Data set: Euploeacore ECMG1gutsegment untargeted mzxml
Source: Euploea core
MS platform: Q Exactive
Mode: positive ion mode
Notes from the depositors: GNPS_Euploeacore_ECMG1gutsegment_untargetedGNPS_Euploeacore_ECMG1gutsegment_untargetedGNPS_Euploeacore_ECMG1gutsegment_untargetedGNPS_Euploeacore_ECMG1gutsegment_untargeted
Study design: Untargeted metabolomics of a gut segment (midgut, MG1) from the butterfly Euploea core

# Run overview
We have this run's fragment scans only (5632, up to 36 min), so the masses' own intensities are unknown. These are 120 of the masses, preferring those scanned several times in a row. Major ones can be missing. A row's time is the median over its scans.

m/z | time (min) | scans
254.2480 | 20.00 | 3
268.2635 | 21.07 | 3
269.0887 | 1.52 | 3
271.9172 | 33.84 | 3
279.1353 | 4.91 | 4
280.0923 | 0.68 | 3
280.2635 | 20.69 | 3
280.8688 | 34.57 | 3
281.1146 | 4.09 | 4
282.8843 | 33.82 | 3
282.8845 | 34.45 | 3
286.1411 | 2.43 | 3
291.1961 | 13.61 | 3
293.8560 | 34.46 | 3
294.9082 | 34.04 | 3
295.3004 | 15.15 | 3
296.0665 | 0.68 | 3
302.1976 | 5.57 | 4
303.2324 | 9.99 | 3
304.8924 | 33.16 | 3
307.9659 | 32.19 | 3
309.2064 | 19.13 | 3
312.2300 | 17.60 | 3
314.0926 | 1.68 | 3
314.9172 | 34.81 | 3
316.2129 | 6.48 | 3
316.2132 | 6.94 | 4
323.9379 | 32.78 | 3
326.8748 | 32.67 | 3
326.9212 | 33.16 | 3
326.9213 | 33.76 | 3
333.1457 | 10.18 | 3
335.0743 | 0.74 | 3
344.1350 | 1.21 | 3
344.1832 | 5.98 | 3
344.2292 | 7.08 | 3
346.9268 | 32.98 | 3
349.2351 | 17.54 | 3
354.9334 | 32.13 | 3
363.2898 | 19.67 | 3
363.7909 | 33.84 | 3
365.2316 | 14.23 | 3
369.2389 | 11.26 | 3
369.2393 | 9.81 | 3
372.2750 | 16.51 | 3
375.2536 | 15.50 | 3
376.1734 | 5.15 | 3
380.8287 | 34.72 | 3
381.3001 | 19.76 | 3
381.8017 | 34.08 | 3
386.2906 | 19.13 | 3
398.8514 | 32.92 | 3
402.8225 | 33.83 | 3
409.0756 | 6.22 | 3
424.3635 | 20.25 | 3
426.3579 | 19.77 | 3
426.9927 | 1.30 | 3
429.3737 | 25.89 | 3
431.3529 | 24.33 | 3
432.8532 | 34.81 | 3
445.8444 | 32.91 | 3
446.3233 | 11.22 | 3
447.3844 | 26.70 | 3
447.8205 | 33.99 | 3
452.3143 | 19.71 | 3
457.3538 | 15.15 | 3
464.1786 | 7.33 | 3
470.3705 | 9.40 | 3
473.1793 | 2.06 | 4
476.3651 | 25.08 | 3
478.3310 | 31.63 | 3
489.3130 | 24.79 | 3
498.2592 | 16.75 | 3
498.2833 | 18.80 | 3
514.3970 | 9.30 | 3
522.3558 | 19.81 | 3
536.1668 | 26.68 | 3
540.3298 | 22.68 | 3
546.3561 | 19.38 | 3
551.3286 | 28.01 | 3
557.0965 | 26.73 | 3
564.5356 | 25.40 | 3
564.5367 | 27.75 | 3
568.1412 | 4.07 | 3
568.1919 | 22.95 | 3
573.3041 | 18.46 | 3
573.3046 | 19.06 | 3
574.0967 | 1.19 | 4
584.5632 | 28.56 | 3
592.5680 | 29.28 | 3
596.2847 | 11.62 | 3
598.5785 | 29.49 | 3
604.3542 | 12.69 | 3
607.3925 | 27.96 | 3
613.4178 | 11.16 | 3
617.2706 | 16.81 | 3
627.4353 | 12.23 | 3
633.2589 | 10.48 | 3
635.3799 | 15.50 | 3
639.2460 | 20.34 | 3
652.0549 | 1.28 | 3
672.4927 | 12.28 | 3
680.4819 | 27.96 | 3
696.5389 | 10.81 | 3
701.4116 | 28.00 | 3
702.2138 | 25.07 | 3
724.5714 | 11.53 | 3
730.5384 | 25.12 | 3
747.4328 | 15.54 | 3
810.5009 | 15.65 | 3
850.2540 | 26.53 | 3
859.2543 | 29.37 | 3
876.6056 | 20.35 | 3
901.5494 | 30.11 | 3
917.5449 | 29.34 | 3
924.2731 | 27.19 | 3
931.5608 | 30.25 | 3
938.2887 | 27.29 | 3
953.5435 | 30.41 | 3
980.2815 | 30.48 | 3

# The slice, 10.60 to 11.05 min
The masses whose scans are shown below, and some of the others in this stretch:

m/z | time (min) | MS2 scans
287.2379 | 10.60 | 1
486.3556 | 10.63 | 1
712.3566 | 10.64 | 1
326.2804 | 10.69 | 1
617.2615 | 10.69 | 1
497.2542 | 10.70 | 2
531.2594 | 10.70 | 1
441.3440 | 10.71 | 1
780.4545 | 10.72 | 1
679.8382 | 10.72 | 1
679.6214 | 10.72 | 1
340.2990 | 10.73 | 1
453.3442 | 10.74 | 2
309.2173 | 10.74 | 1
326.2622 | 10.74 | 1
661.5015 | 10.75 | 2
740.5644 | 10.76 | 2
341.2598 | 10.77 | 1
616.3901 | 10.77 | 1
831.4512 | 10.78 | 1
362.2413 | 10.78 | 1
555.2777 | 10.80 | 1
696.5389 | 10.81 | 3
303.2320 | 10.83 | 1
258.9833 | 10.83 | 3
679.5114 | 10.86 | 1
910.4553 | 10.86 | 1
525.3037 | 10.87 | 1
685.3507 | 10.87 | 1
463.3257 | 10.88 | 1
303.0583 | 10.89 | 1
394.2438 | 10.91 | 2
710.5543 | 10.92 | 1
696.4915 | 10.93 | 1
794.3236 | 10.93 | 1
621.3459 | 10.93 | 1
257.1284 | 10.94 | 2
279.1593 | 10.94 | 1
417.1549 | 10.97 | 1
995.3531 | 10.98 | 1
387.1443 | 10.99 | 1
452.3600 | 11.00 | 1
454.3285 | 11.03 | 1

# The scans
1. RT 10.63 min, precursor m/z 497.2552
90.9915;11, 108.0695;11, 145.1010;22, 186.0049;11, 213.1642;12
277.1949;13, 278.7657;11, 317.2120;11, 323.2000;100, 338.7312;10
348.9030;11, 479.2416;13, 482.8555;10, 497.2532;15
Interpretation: Ion formula probably C29H37O7+. Confidence 0.76.
Annotated peaks: m/z 145.1010 C11H13+; m/z 213.1642 C16H21+; m/z 277.1949 C21H25+; m/z 317.2120 C20H29O3+ loss of C9H8O4; m/z 323.2000 C22H27O2+ loss of C7H10O5; m/z 479.2416 C29H35O6+ loss of H2O; m/z 497.2532 C29H37O7+ (precursor)
Ranked candidates for C29H40O9 [M+H-2H2O]+: calactin, CC1CC(O)C2(O)OC3CC4(C=O)C(CCC5C4CCC4(C)C(C6=CC(=O)OC6)CCC54O)CC3OC2O1 0.13; none of these 0.87

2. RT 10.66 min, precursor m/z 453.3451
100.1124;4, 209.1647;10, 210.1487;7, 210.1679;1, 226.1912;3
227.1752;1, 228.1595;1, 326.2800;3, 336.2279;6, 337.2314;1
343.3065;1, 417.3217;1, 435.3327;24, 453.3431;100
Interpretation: The ion is C24H45N4O4+. Confidence 1.00. Class: Lactams.
Annotated peaks: m/z 100.1124 C6H14N+; m/z 209.1647 C12H21N2O+; m/z 210.1487 C12H20NO2+; m/z 226.1912 C12H24N3O+; m/z 227.1752 C12H23N2O2+; m/z 326.2800 C18H36N3O2+ loss of C6H9NO2; m/z 336.2279 C18H30N3O3+ loss of C6H15NO; m/z 435.3327 C24H43N4O3+ loss of H2O; m/z 453.3431 C24H45N4O4+ (precursor)

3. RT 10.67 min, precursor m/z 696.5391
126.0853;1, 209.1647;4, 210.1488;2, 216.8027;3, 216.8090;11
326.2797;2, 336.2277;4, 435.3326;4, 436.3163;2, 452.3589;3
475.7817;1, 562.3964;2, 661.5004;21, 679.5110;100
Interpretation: Ion C36H70N7O6+, likely [M+NH4]+ of C36H66N6O6; structure open. Confidence 0.72.
Annotated peaks: m/z 661.5004 C36H65N6O5+ loss of H2O + NH3; m/z 679.5110 C36H67N6O6+ loss of NH3
Ranked candidates for C36H66N6O6 [M+NH4]+: O=C1CCCCCNC(=O)CCCCCNC(=O)CCCCCNC(=O)CCCCCNC(=O)CCCCCNC(=O)CCCCCN1 0.52; CC(C)CC1NC(=O)C(CC(C)C)NC(=O)C(CC(C)C)NC(=O)C(CC(C)C)NC(=O)C(CC(C)C)NC(=O)C(CC(C)C)NC1=O 0.04; none of these 0.44

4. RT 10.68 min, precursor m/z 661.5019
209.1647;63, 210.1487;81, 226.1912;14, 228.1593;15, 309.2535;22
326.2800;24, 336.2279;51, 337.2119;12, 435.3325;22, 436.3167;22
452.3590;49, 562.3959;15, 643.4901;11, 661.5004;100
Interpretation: Appears at about the same time as scan 3, and the two masses fit one molecule, C36H66N6O6, as [M+NH4]+ there and [M+H-H2O]+ here. Without that clue: Mass differences fit H2O to 643.4901. No confident formula. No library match.

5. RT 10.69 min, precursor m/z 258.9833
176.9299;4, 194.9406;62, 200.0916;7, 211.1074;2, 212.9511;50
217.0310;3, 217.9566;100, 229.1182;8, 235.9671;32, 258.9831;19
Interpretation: Likely inorganic or metal-containing ion. Confidence 0.80.

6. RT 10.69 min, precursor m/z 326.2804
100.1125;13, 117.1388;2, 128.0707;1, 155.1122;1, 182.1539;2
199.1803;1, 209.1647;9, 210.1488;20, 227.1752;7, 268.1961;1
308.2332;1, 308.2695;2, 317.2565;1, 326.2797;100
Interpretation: The ion is C18H36N3O2+. Confidence 0.99.
Annotated peaks: m/z 100.1125 C6H14N+; m/z 117.1388 C6H17N2+; m/z 128.0707 C6H10NO2+ loss of C12H26N2; m/z 182.1539 C11H20NO+ loss of C7H16N2O; m/z 199.1803 C11H23N2O+ loss of C7H13NO; m/z 209.1647 C12H21N2O+ loss of C6H15NO; m/z 210.1488 C12H20NO2+ loss of C6H16N2; m/z 227.1752 C12H23N2O2+ loss of C6H13N; m/z 308.2695 C18H34N3O+ loss of H2O; m/z 326.2797 C18H36N3O2+ (precursor)

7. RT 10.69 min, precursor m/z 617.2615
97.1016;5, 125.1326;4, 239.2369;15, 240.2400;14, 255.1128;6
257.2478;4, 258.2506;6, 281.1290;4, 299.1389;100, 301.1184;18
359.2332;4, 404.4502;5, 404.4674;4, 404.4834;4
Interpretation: Ion formula probably C33H37N4O8+. Confidence 0.85. Class: Tetrapyrroles and derivatives.
Annotated peaks: m/z 97.1016 C7H13+; m/z 125.1326 C9H17+; m/z 255.1128 C15H15N2O2+; m/z 299.1389 C17H19N2O3+; m/z 301.1184 C16H17N2O4+

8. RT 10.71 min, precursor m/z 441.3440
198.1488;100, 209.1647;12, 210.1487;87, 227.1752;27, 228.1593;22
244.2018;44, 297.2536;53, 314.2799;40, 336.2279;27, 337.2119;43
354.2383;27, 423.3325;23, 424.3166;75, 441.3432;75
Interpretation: Ion C23H45N4O4+, likely [M+H]+ of C23H44N4O4; structure open. Confidence 0.96.
Annotated peaks: m/z 198.1488 C11H20NO2+; m/z 209.1647 C12H21N2O+; m/z 210.1487 C12H20NO2+; m/z 227.1752 C12H23N2O2+; m/z 228.1593 C12H22NO3+; m/z 244.2018 C12H26N3O2+ loss of C11H19NO2; m/z 297.2536 C17H33N2O2+ loss of C6H12N2O2; m/z 314.2799 C17H36N3O2+ loss of C6H9NO2; m/z 354.2383 C18H32N3O4+ loss of C5H13N; m/z 423.3325 C23H43N4O3+ loss of H2O; m/z 424.3166 C23H42N3O4+ loss of NH3; m/z 441.3432 C23H45N4O4+ (precursor)

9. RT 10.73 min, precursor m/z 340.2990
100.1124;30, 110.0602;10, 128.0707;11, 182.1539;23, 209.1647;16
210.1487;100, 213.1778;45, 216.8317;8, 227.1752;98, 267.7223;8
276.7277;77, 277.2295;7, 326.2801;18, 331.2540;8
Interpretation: Low-mass fragments fit 110.0602 C6H8NO+, 100.1124 C6H14N+. No confident formula. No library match.

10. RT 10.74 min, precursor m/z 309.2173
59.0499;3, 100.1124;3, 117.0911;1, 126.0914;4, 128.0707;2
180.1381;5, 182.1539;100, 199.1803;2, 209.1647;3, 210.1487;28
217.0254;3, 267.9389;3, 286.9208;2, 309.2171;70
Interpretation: Ion C17H29N2O3+, likely [M+H]+ of C17H28N2O3; structure open. Confidence 0.78.
Annotated peaks: m/z 126.0914 C7H12NO+ loss of C10H17NO2; m/z 180.1381 C11H18NO+ loss of C6H11NO2; m/z 182.1539 C11H20NO+ loss of C6H9NO2; m/z 210.1487 C12H20NO2+ loss of C5H9NO; m/z 309.2171 C17H29N2O3+ (precursor)

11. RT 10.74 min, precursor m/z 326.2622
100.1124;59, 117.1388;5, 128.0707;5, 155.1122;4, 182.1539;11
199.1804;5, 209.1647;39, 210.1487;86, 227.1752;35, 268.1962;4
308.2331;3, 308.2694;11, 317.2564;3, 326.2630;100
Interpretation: Low-mass fragments fit 117.1388 C6H17N2+, 100.1124 C6H14N+. No confident formula. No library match.

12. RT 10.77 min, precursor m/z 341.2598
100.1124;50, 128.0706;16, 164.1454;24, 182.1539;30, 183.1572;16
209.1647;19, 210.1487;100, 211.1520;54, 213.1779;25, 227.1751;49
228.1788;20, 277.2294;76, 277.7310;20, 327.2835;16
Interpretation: Low-mass fragments fit 100.1124 C6H14N+. No confident formula. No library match.

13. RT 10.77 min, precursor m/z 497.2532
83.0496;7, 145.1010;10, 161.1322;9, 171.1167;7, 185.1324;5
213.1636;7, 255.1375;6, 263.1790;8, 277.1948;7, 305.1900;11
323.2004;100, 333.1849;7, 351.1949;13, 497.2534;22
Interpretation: Tentatively calactin, CC1CC(O)C2(O)OC3CC4(C=O)C(CCC5C4CCC4(C)C(C6=CC(=O)OC6)CCC54O)CC3OC2O1 or a related isomer (C29H40O9, [M+H-2H2O]+). Confidence 0.68.
Annotated peaks: m/z 83.0496 C5H7O+; m/z 145.1010 C11H13+; m/z 161.1322 C12H17+; m/z 171.1167 C13H15+; m/z 185.1324 C14H17+; m/z 213.1636 C16H21+; m/z 255.1375 C17H19O2+; m/z 263.1790 C20H23+; m/z 277.1948 C21H25+; m/z 305.1900 C22H25O+ loss of C7H12O6; m/z 323.2004 C22H27O2+ loss of C7H10O5; m/z 333.1849 C23H25O2+ loss of C6H12O5; m/z 351.1949 C23H27O3+ loss of C6H10O4; m/z 497.2534 C29H37O7+ (precursor)
Ranked candidates for C29H40O9 [M+H-2H2O]+: calactin, CC1CC(O)C2(O)OC3CC4(C=O)C(CCC5C4CCC4(C)C(C6=CC(=O)OC6)CCC54O)CC3OC2O1 0.16; none of these 0.84

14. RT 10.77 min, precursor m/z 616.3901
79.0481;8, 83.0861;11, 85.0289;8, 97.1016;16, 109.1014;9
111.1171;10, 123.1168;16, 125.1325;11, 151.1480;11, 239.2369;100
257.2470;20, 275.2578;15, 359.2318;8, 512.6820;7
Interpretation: Low-mass fragments fit 151.1480 C11H19+, 125.1325 C9H17+, 123.1168 C9H15+, 111.1171 C8H15+, 109.1014 C8H13+, 97.1016 C7H13+, 85.0289 C4H5O2+, 83.0861 C6H11+. Candidate ion formulas, none certain: C28H58NO13+, score 0.39. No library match.

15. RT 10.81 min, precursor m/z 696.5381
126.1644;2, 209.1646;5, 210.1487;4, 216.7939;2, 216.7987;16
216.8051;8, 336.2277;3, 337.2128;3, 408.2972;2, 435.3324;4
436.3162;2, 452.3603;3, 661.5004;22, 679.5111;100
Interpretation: Ion formula probably C36H70N7O6+. This scan alone may not settle the call. Confidence 0.71.
Annotated peaks: m/z 209.1646 C12H21N2O+; m/z 661.5004 C36H65N6O5+ loss of H2O + NH3; m/z 679.5111 C36H67N6O6+ loss of NH3
Ranked candidates for C36H66N6O6 [M+NH4]+: O=C1CCCCCNC(=O)CCCCCNC(=O)CCCCCNC(=O)CCCCCNC(=O)CCCCCNC(=O)CCCCCN1 0.32; CC(C)CC1NC(=O)C(CC(C)C)NC(=O)C(CC(C)C)NC(=O)C(CC(C)C)NC(=O)C(CC(C)C)NC(=O)C(CC(C)C)NC1=O 0.03; none of these 0.65

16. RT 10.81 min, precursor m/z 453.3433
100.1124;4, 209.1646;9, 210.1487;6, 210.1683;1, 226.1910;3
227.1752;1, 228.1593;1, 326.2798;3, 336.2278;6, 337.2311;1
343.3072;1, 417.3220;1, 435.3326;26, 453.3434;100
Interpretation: The ion is C24H45N4O4+. Confidence 1.00. Class: Lactams.
Annotated peaks: m/z 100.1124 C6H14N+; m/z 209.1646 C12H21N2O+; m/z 210.1487 C12H20NO2+; m/z 226.1910 C12H24N3O+; m/z 227.1752 C12H23N2O2+; m/z 326.2798 C18H36N3O2+ loss of C6H9NO2; m/z 336.2278 C18H30N3O3+ loss of C6H15NO; m/z 435.3326 C24H43N4O3+ loss of H2O; m/z 453.3434 C24H45N4O4+ (precursor)

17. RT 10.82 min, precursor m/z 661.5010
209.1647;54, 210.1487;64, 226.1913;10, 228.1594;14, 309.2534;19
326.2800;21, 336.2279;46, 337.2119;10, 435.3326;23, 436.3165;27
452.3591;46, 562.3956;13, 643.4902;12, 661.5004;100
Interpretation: Elutes with scan 3, and the two masses fit one molecule, C36H66N6O6, as [M+NH4]+ there and [M+H-H2O]+ here. That would make the ion C36H65N6O5+.
Annotated peaks: m/z 209.1647 C12H21N2O+; m/z 210.1487 C12H20NO2+; m/z 226.1913 C12H24N3O+; m/z 228.1594 C12H22NO3+; m/z 309.2534 C18H33N2O2+; m/z 326.2800 C18H36N3O2+; m/z 336.2279 C18H30N3O3+; m/z 337.2119 C18H29N2O4+; m/z 435.3326 C24H43N4O3+; m/z 436.3165 C24H42N3O4+; m/z 452.3591 C24H46N5O3+; m/z 562.3956 C30H52N5O5+ loss of C6H13N; m/z 643.4902 C36H63N6O4+ loss of H2O; m/z 661.5004 C36H65N6O5+ (precursor)

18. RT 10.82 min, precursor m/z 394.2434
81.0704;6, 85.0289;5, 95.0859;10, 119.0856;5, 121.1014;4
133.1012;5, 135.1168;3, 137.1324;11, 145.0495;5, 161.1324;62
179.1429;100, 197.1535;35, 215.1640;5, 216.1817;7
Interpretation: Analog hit: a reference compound | CC(=O)CCC1=C(C)C(OC2OC(CO)C(O)C(O)C2O)C(O)CC1(C)C | [M+NH4]+ | delta -12.0000 | -C. So [M+NH4]+ of C18H32O8. Treat the relationship as a lead only.
Annotated peaks: m/z 81.0704 C6H9+; m/z 85.0289 C4H5O2+; m/z 95.0859 C7H11+; m/z 119.0856 C9H11+; m/z 121.1014 C9H13+; m/z 133.1012 C10H13+; m/z 135.1168 C10H15+; m/z 137.1324 C10H17+; m/z 145.0495 C6H9O4+; m/z 161.1324 C12H17+; m/z 179.1429 C12H19O+; m/z 197.1535 C12H21O2+ loss of C6H15NO6; m/z 215.1640 C12H23O3+ loss of C6H13NO5

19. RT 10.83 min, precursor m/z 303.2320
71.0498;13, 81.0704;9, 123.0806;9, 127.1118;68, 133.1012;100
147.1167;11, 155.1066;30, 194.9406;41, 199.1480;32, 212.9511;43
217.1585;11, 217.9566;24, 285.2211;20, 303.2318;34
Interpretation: The ion is C20H31O2+. Confidence 0.99.
Annotated peaks: m/z 71.0498 C4H7O+; m/z 81.0704 C6H9+; m/z 123.0806 C8H11O+ loss of C12H20O; m/z 127.1118 C8H15O+ loss of C12H16O; m/z 133.1012 C10H13+ loss of C10H18O2; m/z 147.1167 C11H15+ loss of C9H16O2; m/z 155.1066 C9H15O2+ loss of C11H16; m/z 199.1480 C15H19+ loss of C5H12O2; m/z 217.1585 C15H21O+ loss of C5H10O; m/z 285.2211 C20H29O+ loss of H2O; m/z 303.2318 C20H31O2+ (precursor)

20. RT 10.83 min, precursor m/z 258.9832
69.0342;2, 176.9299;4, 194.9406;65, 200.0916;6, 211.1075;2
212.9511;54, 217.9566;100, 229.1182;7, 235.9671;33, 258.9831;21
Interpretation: Likely inorganic or metal-containing ion. Confidence 0.80.

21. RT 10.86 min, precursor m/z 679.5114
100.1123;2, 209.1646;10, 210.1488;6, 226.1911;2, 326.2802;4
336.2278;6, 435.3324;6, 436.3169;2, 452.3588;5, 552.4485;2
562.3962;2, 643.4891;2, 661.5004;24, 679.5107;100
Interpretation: Tentatively O=C1CCCCC(=O)NCCCCCCNC(=O)CCCCC(=O)NCCCCCCNC(=O)CCCCC(=O)NCCCCCCN1 or a related isomer (C36H66N6O6, [M+H]+). Confidence 0.50.
Annotated peaks: m/z 100.1123 C6H14N+; m/z 209.1646 C12H21N2O+; m/z 210.1488 C12H20NO2+; m/z 226.1911 C12H24N3O+; m/z 326.2802 C18H36N3O2+; m/z 336.2278 C18H30N3O3+; m/z 435.3324 C24H43N4O3+; m/z 436.3169 C24H42N3O4+; m/z 452.3588 C24H46N5O3+; m/z 552.4485 C30H58N5O4+ loss of C6H9NO2; m/z 562.3962 C30H52N5O5+ loss of C6H15NO; m/z 643.4891 C36H63N6O4+ loss of 2 H2O; m/z 661.5004 C36H65N6O5+ loss of H2O; m/z 679.5107 C36H67N6O6+ (precursor)
Ranked candidates for C36H66N6O6 [M+H]+: O=C1CCCCC(=O)NCCCCCCNC(=O)CCCCC(=O)NCCCCCCNC(=O)CCCCC(=O)NCCCCCCN1 0.37; none of these 0.63

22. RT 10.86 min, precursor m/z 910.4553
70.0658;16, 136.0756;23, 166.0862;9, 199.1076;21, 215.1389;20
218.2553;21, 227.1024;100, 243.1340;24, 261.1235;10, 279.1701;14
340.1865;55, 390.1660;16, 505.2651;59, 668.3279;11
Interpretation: Low-mass fragments fit 70.0658 C4H8N+. No confident formula. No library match.

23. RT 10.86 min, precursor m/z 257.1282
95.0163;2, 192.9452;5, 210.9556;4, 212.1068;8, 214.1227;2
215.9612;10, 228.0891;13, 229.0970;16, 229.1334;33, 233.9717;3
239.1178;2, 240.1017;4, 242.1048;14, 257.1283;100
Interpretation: The ion is C15H17N2O2+. Confidence 1.00.
Annotated peaks: m/z 212.1068 C14H14NO+ loss of CH3NO; m/z 214.1227 C14H16NO+ loss of HNCO; m/z 228.0891 C13H12N2O2+•; m/z 229.0970 C13H13N2O2+ loss of C2H4; m/z 229.1334 C14H17N2O+ loss of CO; m/z 239.1178 C15H15N2O+ loss of H2O; m/z 240.1017 C15H14NO2+ loss of NH3; m/z 242.1048 C14H14N2O2+•; m/z 257.1283 C15H17N2O2+ (precursor)

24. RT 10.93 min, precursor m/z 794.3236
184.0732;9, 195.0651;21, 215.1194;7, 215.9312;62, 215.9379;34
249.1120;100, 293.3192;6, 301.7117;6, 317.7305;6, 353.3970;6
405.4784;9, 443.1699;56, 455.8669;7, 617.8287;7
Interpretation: Ion formula probably C38H52NO17+. Confidence 0.61.
Annotated peaks: m/z 195.0651 C10H11O4+; m/z 249.1120 C14H17O4+; m/z 293.3192 C21H41+; m/z 443.1699 C24H27O8+

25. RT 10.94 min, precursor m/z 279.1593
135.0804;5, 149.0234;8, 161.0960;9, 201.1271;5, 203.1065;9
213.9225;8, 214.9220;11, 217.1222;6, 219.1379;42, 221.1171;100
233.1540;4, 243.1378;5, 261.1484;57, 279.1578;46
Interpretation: Ion C16H23O4+, likely [M+H]+ of C16H22O4; structure open. Confidence 0.92.
Annotated peaks: m/z 135.0804 C9H11O+ loss of C7H12O3; m/z 149.0234 C8H5O3+ loss of C8H18O; m/z 161.0960 C11H13O+ loss of C5H10O3; m/z 201.1271 C14H17O+ loss of C2H6O3; m/z 203.1065 C13H15O2+ loss of C3H8O2; m/z 217.1222 C14H17O2+ loss of C2H6O2; m/z 219.1379 C14H19O2+ loss of C2H4O2; m/z 221.1171 C13H17O3+ loss of C3H6O; m/z 243.1378 C16H19O2+ loss of 2 H2O; m/z 261.1484 C16H21O3+ loss of H2O; m/z 279.1578 C16H23O4+ (precursor)

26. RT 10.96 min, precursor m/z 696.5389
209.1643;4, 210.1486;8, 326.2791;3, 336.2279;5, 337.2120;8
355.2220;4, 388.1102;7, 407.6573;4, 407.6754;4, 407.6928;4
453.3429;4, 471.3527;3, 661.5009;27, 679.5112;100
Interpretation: Mass differences fit NH3 to 679.5112, H2O + NH3 to 661.5009. Candidate ion formulas, none certain: C35H74N3O10+, score 0.09. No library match.

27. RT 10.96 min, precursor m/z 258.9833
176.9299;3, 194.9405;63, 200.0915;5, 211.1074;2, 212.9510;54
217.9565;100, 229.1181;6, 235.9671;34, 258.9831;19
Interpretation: Likely inorganic or metal-containing ion. Confidence 0.80.

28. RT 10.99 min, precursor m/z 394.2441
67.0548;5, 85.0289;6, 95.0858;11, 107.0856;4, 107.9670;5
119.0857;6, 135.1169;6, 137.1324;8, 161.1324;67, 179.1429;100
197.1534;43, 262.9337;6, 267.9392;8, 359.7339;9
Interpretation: Ion C18H36NO8+, likely [M+NH4]+ of C18H32O8; structure open. Confidence 0.95.
Annotated peaks: m/z 67.0548 C5H7+; m/z 85.0289 C4H5O2+; m/z 95.0858 C7H11+; m/z 107.0856 C8H11+; m/z 119.0857 C9H11+; m/z 135.1169 C10H15+; m/z 137.1324 C10H17+; m/z 161.1324 C12H17+; m/z 179.1429 C12H19O+; m/z 197.1534 C12H21O2+ loss of C6H15NO6

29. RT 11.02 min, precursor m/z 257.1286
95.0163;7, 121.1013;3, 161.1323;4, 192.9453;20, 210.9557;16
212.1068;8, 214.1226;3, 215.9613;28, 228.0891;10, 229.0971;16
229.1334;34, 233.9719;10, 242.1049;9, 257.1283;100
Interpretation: The ion is C15H17N2O2+. Confidence 0.93.
Annotated peaks: m/z 121.1013 C9H13+ loss of C6H4N2O2; m/z 161.1323 C12H17+ loss of C3N2O2; m/z 212.1068 C14H14NO+ loss of CH3NO; m/z 214.1226 C14H16NO+ loss of HNCO; m/z 228.0891 C13H12N2O2+•; m/z 229.0971 C13H13N2O2+ loss of C2H4; m/z 229.1334 C14H17N2O+ loss of CO; m/z 242.1049 C14H14N2O2+•; m/z 257.1283 C15H17N2O2+ (precursor)

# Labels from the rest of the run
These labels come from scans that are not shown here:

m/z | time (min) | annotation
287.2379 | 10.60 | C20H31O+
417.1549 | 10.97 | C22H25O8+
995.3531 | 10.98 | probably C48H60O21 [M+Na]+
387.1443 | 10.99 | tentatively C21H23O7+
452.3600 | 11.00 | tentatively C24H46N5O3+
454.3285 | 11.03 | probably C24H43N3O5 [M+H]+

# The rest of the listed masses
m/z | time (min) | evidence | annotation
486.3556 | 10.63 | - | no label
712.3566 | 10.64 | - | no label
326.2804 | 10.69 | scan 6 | C18H36N3O2+
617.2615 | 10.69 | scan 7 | tentatively C33H37N4O8+
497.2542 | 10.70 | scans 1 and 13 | tentatively calactin or an isomer, C29H40O9 [M+H-2H2O]+
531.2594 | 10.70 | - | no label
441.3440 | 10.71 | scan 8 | probably C23H44N4O4 [M+H]+
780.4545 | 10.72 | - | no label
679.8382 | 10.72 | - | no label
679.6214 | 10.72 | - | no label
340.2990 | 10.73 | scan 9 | no label
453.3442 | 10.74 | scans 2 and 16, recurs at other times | C24H45N4O4+ (perhaps background, or a peak's tail)
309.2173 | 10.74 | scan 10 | probably C17H28N2O3 [M+H]+
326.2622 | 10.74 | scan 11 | no label
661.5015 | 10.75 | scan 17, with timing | probably [M+H-H2O]+ of the molecule that gives 696.5389 (C36H66N6O6)
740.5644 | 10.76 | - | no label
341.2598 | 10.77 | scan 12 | no label
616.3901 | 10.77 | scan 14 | no label
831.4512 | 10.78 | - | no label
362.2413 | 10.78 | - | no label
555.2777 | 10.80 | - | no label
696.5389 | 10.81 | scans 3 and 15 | probably C36H66N6O6 [M+NH4]+
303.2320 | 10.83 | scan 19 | C20H31O2+
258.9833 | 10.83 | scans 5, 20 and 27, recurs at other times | probably an inorganic or metal-containing ion (perhaps background, or a peak's tail)
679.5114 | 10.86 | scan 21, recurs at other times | tentatively O=C1CCCCC(=O)NCCCCCCNC(=O)CCCCC(=O)NCCCCCCNC(=O)CCCCC(=O)NCCCCCCN1 or an isomer, C36H66N6O6 [M+H]+, usually a lab contaminant (perhaps background, or a peak's tail)
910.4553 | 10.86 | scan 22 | no label
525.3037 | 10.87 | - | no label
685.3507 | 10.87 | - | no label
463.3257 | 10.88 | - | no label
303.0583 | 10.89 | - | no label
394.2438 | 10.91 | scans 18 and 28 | probably C18H32O8 [M+NH4]+
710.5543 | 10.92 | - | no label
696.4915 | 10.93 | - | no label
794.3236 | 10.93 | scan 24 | tentatively C38H52NO17+
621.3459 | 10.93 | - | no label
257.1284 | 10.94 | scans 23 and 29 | C15H17N2O2+
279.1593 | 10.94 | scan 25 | probably C16H22O4 [M+H]+

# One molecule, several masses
- At 10.81 min, 2 masses probably come from one molecule, C36H66N6O6: 696.5389 [M+NH4]+ and 661.5015 [M+H-H2O]+.